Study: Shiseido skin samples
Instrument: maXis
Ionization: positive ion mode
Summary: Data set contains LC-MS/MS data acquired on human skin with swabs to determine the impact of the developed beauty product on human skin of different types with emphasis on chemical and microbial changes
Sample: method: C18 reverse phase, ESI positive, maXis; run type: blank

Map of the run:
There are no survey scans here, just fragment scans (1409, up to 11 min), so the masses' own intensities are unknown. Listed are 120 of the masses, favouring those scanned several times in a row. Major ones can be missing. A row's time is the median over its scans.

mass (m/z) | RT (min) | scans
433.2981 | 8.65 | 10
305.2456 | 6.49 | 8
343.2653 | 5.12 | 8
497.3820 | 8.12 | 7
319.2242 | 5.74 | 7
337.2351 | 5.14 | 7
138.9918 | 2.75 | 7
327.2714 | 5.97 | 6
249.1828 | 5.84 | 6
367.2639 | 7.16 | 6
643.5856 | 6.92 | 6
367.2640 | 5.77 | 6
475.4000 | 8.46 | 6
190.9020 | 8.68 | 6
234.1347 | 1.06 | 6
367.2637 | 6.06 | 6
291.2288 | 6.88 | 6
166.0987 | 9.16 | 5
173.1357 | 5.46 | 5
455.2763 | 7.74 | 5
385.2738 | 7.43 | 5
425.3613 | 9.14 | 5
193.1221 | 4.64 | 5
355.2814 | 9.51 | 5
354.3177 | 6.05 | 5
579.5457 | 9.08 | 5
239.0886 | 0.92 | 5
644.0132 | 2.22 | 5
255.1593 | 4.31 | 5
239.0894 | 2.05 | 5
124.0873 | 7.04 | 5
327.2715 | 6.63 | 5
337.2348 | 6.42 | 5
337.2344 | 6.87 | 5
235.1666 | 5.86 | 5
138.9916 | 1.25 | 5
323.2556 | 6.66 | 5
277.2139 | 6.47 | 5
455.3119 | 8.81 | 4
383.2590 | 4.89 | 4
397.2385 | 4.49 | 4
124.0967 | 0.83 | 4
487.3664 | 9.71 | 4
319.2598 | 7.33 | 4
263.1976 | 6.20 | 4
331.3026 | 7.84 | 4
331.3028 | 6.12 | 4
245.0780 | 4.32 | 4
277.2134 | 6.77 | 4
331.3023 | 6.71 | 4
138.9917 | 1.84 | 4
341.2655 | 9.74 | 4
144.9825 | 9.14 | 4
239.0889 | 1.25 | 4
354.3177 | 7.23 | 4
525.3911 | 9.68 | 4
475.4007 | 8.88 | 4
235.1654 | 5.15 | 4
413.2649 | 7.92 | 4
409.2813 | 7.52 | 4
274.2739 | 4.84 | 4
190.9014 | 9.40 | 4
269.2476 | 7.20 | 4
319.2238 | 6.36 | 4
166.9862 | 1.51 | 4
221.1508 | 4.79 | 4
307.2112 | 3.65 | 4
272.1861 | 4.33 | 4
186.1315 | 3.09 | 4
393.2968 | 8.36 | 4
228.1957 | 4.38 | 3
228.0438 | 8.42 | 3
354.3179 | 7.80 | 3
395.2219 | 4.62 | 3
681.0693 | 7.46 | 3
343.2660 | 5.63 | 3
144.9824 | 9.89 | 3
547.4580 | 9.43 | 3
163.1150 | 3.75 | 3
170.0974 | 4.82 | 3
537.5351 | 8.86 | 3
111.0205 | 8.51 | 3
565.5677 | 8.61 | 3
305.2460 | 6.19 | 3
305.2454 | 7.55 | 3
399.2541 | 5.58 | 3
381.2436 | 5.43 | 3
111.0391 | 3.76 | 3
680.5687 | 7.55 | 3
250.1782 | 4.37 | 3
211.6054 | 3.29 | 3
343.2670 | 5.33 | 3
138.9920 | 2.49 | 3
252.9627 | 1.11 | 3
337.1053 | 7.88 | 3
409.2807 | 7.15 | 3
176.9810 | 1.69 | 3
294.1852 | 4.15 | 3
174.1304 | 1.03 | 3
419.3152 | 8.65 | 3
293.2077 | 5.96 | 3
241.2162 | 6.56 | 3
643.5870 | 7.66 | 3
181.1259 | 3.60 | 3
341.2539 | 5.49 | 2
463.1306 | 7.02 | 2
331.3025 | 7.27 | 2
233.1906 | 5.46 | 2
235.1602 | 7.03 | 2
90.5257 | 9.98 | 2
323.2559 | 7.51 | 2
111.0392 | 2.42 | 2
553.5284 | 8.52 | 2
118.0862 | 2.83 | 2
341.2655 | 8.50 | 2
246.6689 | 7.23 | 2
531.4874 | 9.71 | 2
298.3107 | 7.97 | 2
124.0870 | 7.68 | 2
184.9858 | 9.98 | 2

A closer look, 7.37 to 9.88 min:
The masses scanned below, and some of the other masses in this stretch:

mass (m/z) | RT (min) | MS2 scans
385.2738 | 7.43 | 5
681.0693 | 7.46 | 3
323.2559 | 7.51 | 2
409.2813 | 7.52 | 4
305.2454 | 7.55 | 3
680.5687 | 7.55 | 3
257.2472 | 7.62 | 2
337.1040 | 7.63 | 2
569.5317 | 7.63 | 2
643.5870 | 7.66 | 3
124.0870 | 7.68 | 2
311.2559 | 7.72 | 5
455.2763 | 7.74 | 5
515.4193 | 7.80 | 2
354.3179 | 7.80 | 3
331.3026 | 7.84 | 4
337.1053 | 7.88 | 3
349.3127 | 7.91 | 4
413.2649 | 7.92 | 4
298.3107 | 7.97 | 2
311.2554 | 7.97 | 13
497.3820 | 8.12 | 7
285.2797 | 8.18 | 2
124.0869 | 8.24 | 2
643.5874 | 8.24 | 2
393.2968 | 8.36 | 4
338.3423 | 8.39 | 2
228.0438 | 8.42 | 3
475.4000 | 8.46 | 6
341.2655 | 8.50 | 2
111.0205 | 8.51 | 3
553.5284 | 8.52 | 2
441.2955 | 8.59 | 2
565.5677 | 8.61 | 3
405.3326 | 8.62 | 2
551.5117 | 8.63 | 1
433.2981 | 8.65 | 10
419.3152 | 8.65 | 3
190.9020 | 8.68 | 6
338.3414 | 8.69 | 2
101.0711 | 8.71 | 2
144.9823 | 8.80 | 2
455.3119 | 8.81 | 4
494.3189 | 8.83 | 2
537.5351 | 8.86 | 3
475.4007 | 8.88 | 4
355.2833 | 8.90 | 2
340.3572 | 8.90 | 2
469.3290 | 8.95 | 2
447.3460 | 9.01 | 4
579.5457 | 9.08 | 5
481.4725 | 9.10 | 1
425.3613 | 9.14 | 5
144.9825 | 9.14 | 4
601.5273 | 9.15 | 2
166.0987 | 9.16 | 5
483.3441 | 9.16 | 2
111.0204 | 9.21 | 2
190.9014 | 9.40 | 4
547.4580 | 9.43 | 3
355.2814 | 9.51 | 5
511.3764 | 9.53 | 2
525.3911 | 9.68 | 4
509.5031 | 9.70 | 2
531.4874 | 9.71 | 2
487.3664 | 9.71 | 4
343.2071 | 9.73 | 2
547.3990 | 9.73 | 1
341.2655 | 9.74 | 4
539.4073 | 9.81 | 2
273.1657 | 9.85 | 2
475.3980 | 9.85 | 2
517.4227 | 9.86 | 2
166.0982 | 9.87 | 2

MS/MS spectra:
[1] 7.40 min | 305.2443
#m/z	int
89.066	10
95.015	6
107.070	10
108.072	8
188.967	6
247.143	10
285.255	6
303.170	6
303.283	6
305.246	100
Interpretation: Tentative composition C18H34NaO2+. Another ion of the same compound would help confirm this.

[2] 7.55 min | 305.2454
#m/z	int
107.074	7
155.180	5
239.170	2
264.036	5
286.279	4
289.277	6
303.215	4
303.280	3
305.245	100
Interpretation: Tentative composition C18H34NaO2+. Another ion of the same compound would help confirm this.

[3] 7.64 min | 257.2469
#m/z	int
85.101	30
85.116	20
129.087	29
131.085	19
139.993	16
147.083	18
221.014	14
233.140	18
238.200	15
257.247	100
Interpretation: Composition C16H33O2+; not identified further. This scan alone may not settle the call.

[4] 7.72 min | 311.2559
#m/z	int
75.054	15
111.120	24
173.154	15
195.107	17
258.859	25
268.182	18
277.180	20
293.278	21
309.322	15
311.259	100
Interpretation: Small ions: 75.054 C2H7N2O+.

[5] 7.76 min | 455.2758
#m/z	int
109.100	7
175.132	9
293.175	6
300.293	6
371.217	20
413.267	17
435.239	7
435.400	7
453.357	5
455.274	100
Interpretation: Neutral losses: C2H2O to 413.267. Formula candidates: C23H39N2O7+ 0.13.

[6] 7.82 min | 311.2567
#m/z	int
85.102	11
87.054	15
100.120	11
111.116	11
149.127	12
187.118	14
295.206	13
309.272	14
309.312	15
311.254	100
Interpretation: Small ions: 111.116 C8H15+, 87.054 C3H7N2O+, 85.102 C6H13+.

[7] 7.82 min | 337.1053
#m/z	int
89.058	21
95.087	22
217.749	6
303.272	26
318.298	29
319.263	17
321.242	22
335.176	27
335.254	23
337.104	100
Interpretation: Small ions: 95.087 C7H11+, 89.058 C4H9O2+.

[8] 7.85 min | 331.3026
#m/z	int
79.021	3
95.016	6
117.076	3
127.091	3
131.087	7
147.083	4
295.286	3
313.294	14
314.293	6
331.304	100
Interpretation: Neutral losses: H2O to 313.294.

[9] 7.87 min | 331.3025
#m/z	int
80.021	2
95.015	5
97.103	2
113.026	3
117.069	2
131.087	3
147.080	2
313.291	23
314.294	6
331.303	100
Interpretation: Neutral losses: H2O to 313.291. Formula candidates: C23H39O+ 0.88. If C23H39O+: assigned ions: 313.291 C23H37+, 147.080 C10H11O+, 131.087 C10H11+, 117.069 C9H9+, 97.103 C7H13+.

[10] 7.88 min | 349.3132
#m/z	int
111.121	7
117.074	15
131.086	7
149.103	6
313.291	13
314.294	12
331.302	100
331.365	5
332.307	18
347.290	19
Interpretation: Neutral losses: H2O to 331.302, 2 H2O to 313.291. Formula candidates: C23H41O2+ 0.86. If right, neutral C23H40O2, [M+H]+. If C23H41O2+: fragments: 331.302 C23H39O+, 313.291 C23H37+, 131.086 C10H11+.

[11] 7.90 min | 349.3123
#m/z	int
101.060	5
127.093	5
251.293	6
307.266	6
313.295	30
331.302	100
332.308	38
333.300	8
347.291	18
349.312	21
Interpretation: Tentative composition C23H41O2+.
Assigned peaks: 349.312 C23H41O2+ (precursor); 331.302 C23H39O+; 307.266 C20H35O2+; 101.060 C5H9O2+

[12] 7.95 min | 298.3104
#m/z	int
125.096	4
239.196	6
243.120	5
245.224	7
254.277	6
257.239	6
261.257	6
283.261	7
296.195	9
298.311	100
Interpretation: Tentative composition C19H40NO+.

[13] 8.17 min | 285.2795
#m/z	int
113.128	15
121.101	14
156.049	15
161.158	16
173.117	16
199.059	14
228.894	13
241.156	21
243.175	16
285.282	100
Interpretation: Tentative composition C18H37O2+. This scan alone may not settle the call.

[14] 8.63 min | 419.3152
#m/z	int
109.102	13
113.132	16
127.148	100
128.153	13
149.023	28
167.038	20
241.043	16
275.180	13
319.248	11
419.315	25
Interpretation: Tentative composition C26H43O4+. Class: Benzene and substituted derivatives.
Assigned peaks: 419.315 C26H43O4+ (precursor); 149.023 C8H5O3+; 127.148 C9H19+; 113.132 C8H17+; 109.102 C8H13+
Structure candidates for C26H42O4 [M+H]+, most likely first: bis(4,5-dimethylheptyl) benzene-1,2-dicarboxylate, CCC(C)C(C)CCCOC(=O)c1ccccc1C(=O)OCCCC(C)C(C)CC, p=0.11; bis(2,5-dimethylheptan-4-yl) benzene-1,2-dicarboxylate, CCC(C)C(CC(C)C)OC(=O)c1ccccc1C(=O)OC(CC(C)C)C(C)CC, p=0.04; Diisononyl phthalate, CC(C)CCCCCCOC(=O)c1ccccc1C(=O)OCCCCCCC(C)C, p=0.04; Bis(3,5,5-trimethylhexyl) phthalate, CC(CCOC(=O)c1ccccc1C(=O)OCCC(C)CC(C)(C)C)CC(C)(C)C, p=0.04; none of these, p=0.77

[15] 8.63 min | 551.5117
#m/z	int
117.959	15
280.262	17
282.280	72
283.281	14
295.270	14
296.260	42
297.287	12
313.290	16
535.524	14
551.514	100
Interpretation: Formula candidates: C34H67N2O3+ 0.10.

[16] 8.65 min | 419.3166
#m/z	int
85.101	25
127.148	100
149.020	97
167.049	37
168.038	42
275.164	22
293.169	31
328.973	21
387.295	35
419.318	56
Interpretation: Tentative composition C26H43O4+. This scan alone may not settle the call. Much of the strong signal is not assigned to this ion.

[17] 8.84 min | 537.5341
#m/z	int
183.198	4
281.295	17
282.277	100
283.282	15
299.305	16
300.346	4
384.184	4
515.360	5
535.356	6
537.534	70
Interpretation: [M+H]+ of C34H68N2O2; a weak lead is N-[2-(hexadecanoylamino)ethyl]hexadecanamide, CCCCCCCCCCCCCCCC(=O)NCCNC(=O)CCCCCCCCCCCCCCC or something close to it. Class: Fatty Acyls.
Assigned peaks: 537.534 C34H69N2O2+ (precursor); 299.305 C18H39N2O+; 282.277 C18H36NO+; 281.295 C18H37N2+

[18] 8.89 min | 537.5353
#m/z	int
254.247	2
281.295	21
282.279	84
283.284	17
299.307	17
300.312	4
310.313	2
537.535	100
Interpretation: [M+H]+ of C34H68N2O2; a weak lead is N-[2-(hexadecanoylamino)ethyl]hexadecanamide, CCCCCCCCCCCCCCCC(=O)NCCNC(=O)CCCCCCCCCCCCCCC or something close to it. Class: Fatty Acyls.
Assigned peaks: 537.535 C34H69N2O2+ (precursor); 299.307 C18H39N2O+; 282.279 C18H36NO+; 281.295 C18H37N2+

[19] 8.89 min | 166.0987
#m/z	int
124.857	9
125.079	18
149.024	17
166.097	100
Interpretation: Tentative composition C8H12N3O+. This scan alone may not settle the call.

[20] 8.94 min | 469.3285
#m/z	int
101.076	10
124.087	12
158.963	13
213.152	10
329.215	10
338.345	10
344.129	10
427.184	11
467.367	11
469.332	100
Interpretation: Composition C28H46NaO4+; not identified further. Another ion of the same compound would help confirm this.

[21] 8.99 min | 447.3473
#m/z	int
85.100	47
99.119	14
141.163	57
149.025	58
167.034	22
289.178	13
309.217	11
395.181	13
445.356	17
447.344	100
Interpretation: Ion C28H47O4+, likely [M+H]+ of C28H46O4; structure open.
Assigned peaks: 447.344 C28H47O4+ (precursor); 289.178 C18H25O3+; 167.034 C8H7O4+; 149.025 C8H5O3+; 141.163 C10H21+; 99.119 C7H15+; 85.100 C6H13+

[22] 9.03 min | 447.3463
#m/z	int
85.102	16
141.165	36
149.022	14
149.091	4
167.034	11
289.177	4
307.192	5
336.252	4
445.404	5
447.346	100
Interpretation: Ion C28H47O4+, likely [M+H]+ of C28H46O4; structure open. Class: Benzene and substituted derivatives.
Assigned peaks: 447.346 C28H47O4+ (precursor); 307.192 C18H27O4+; 289.177 C18H25O3+; 167.034 C8H7O4+; 149.022 C8H5O3+; 141.165 C10H21+; 85.102 C6H13+

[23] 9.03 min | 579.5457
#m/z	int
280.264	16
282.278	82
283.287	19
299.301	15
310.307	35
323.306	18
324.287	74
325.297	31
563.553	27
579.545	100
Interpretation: Ion C36H71N2O3+, likely [M+H]+ of C36H70N2O3; structure open. This scan alone may not settle the call.
Assigned peaks: 579.545 C36H71N2O3+ (precursor); 324.287 C20H38NO2+; 323.306 C20H39N2O+; 282.278 C18H36NO+; 280.264 C18H34NO+
Structure candidates for C36H70N2O3 [M+H]+, most likely first: CCCCCCCCCCCCCCCC(=O)NCCN(C(C)=O)C(=O)CCCCCCCCCCCCCCC (in silico), p=0.10; none of these, p=0.90

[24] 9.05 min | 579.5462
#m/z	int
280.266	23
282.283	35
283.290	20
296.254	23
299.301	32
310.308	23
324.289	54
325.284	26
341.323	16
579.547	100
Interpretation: Ion C36H71N2O3+, likely [M+H]+ of C36H70N2O3; structure open. This scan alone may not settle the call.
Assigned peaks: 579.547 C36H71N2O3+ (precursor); 325.284 C19H37N2O2+; 324.289 C20H38NO2+; 310.308 C20H40NO+; 280.266 C18H34NO+
Structure candidates for C36H70N2O3 [M+H]+, most likely first: CCCCCCCCCCCCCCCC(=O)NCCN(C(C)=O)C(=O)CCCCCCCCCCCCCCC (in silico), p=0.10; none of these, p=0.90

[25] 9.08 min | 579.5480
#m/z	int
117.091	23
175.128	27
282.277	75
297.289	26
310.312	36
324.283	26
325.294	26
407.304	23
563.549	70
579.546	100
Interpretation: Tentative composition C36H71N2O3+. This scan alone may not settle the call.

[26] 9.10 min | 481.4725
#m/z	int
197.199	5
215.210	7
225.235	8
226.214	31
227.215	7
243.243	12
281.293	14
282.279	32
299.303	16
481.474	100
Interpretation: Ion C30H61N2O2+, likely [M+H]+ of C30H60N2O2; structure open.
Assigned peaks: 481.474 C30H61N2O2+ (precursor); 299.303 C18H39N2O+; 282.279 C18H36NO+; 281.293 C18H37N2+; 243.243 C14H31N2O+; 225.235 C14H29N2+; 215.210 C12H27N2O+; 197.199 C12H25N2+
Structure candidates for C30H60N2O2 [M+H]+, most likely first: CCCCCCCCCCCCCCCC(=O)NCCNC(=O)CCCCCCCCCCC (in silico), p=0.18; none of these, p=0.82

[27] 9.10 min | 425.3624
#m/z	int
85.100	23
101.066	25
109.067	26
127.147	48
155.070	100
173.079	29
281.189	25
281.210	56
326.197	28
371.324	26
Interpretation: Tentatively DINCH, CC(C)CCCCCCOC(=O)C1CCCCC1C(=O)OCCCCCCC(C)C (C26H48O4, [M+H]+).

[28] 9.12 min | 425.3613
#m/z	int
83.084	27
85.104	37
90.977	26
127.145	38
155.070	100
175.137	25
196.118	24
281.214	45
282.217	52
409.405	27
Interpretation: Tentatively DINCH, CC(C)CCCCCCOC(=O)C1CCCCC1C(=O)OCCCCCCC(C)C (C26H48O4, [M+H]+). Much of the strong signal is not assigned to this ion.

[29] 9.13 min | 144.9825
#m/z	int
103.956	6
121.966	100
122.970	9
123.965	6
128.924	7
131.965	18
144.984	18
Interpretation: Reads as inorganic or metal-containing ion.

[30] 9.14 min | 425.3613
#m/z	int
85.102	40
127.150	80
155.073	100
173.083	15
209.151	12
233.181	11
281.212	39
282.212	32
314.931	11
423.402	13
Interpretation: Tentative composition C26H49O4+. Much of the strong signal is not assigned to this ion.

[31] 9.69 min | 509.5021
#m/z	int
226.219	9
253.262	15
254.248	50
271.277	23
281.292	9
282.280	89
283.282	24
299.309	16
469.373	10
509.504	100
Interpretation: Ion C32H65N2O2+, likely [M+H]+ of C32H64N2O2; structure open. Class: Fatty Acyls.
Assigned peaks: 509.504 C32H65N2O2+ (precursor); 299.309 C18H39N2O+; 282.280 C18H36NO+; 281.292 C18H37N2+; 271.277 C16H35N2O+; 254.248 C16H32NO+; 253.262 C16H33N2+; 226.219 C14H28NO+
Structure candidates for C32H64N2O2 [M+H]+, most likely first: N-[2-(tetradecanoylamino)ethyl]hexadecanamide, CCCCCCCCCCCCCCCC(=O)NCCNC(=O)CCCCCCCCCCCCC, p=0.50; none of these, p=0.50

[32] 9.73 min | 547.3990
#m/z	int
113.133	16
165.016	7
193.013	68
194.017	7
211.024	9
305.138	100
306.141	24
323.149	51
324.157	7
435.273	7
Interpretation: Tentative: Tris(2-ethylhexyl)trimellitate (C33H54O6, [M+H]+), CCCCC(CC)COC(=O)c1ccc(C(=O)OCC(CC)CCCC)c(C(=O)OCC(CC)CCCC)c1, or a close isomer.
Assigned peaks: 435.273 C25H39O6+; 323.149 C17H23O6+; 305.138 C17H21O5+; 193.013 C9H5O5+; 113.133 C8H17+

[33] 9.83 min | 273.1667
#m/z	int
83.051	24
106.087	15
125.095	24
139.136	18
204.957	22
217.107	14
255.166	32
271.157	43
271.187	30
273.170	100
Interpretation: Small ions: 106.087 C4H12NO2+, 83.051 C5H7O+.

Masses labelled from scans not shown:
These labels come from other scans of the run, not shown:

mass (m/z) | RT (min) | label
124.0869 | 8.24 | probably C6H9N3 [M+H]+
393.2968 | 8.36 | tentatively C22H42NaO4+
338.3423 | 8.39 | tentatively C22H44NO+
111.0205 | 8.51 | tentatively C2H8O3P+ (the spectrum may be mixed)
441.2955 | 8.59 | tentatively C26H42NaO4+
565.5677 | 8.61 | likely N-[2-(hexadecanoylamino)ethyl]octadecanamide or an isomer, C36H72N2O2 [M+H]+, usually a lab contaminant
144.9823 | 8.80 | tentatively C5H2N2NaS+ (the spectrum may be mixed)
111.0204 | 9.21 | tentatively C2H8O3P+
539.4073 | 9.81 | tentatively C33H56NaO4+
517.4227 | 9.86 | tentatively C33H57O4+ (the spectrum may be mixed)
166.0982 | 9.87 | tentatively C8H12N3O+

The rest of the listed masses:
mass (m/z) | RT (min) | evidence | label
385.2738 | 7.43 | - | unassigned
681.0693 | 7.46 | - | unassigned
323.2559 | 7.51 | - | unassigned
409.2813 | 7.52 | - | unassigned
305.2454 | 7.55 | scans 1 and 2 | tentatively C18H34NaO2+
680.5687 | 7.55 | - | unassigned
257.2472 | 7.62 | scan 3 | probably C16H33O2+
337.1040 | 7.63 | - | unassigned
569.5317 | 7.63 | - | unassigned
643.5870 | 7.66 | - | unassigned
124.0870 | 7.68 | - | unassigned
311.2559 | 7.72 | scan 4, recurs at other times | unassigned (perhaps background, or a peak's tail)
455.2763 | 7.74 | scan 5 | unassigned
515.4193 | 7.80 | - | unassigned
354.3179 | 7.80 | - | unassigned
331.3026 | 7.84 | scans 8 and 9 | unassigned
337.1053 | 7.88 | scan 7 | unassigned
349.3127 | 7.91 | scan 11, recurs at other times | tentatively C23H41O2+ (perhaps background, or a peak's tail)
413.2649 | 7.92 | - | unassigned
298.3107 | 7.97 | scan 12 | tentatively C19H40NO+
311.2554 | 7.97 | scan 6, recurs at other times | unassigned (perhaps background, or a peak's tail)
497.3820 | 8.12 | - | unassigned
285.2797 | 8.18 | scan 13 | tentatively C18H37O2+
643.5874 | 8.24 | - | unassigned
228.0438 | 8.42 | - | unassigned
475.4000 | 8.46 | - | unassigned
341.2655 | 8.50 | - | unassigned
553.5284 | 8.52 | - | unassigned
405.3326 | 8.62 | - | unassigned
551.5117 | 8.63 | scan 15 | unassigned
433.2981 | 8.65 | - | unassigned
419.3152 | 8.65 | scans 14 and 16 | tentatively C26H43O4+
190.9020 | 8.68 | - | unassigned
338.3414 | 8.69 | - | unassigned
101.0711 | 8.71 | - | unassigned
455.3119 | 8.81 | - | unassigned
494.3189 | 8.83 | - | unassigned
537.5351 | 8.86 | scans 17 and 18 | tentatively N-[2-(hexadecanoylamino)ethyl]hexadecanamide or an isomer, C34H68N2O2 [M+H]+, usually a lab contaminant
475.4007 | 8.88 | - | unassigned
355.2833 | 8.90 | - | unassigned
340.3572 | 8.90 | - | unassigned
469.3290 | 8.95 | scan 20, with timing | probably [M+Na]+ of the molecule that gives 447.3460 (C28H46O4)
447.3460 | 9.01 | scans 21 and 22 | probably C28H46O4 [M+H]+
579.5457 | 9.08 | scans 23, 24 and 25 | probably C36H70N2O3 [M+H]+
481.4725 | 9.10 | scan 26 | probably C30H60N2O2 [M+H]+
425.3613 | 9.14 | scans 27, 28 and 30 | tentatively DINCH, C26H48O4 [M+H]+, usually a lab contaminant
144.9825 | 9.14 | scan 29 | probably an inorganic or metal-containing ion
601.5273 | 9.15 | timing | probably [M+Na]+ of the molecule that gives 579.5457 (C36H70N2O3)
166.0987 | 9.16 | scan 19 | tentatively C8H12N3O+
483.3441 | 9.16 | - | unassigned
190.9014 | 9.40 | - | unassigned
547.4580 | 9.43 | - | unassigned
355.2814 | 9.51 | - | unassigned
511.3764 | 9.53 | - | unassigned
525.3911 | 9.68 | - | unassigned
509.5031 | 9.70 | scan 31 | probably C32H64N2O2 [M+H]+
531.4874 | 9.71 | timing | probably [M+Na]+ of the molecule that gives 509.5031 (C32H64N2O2)
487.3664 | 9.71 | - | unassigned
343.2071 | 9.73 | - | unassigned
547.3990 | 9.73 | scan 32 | tentatively Tris(2-ethylhexyl)trimellitate or an isomer, C33H54O6 [M+H]+, usually a lab contaminant
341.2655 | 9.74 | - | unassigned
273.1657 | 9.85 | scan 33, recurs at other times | unassigned (perhaps background, or a peak's tail)
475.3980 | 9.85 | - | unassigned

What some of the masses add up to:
- At 9.01 min, 2 masses probably come from one molecule, C28H46O4: 447.3460 [M+H]+ and 469.3290 [M+Na]+.
- At 9.08 min, 2 masses probably come from one molecule, C36H70N2O3: 579.5457 [M+H]+ and 601.5273 [M+Na]+.
- At 9.70 min, 2 masses probably come from one molecule, C32H64N2O2: 509.5031 [M+H]+ and 531.4874 [M+Na]+.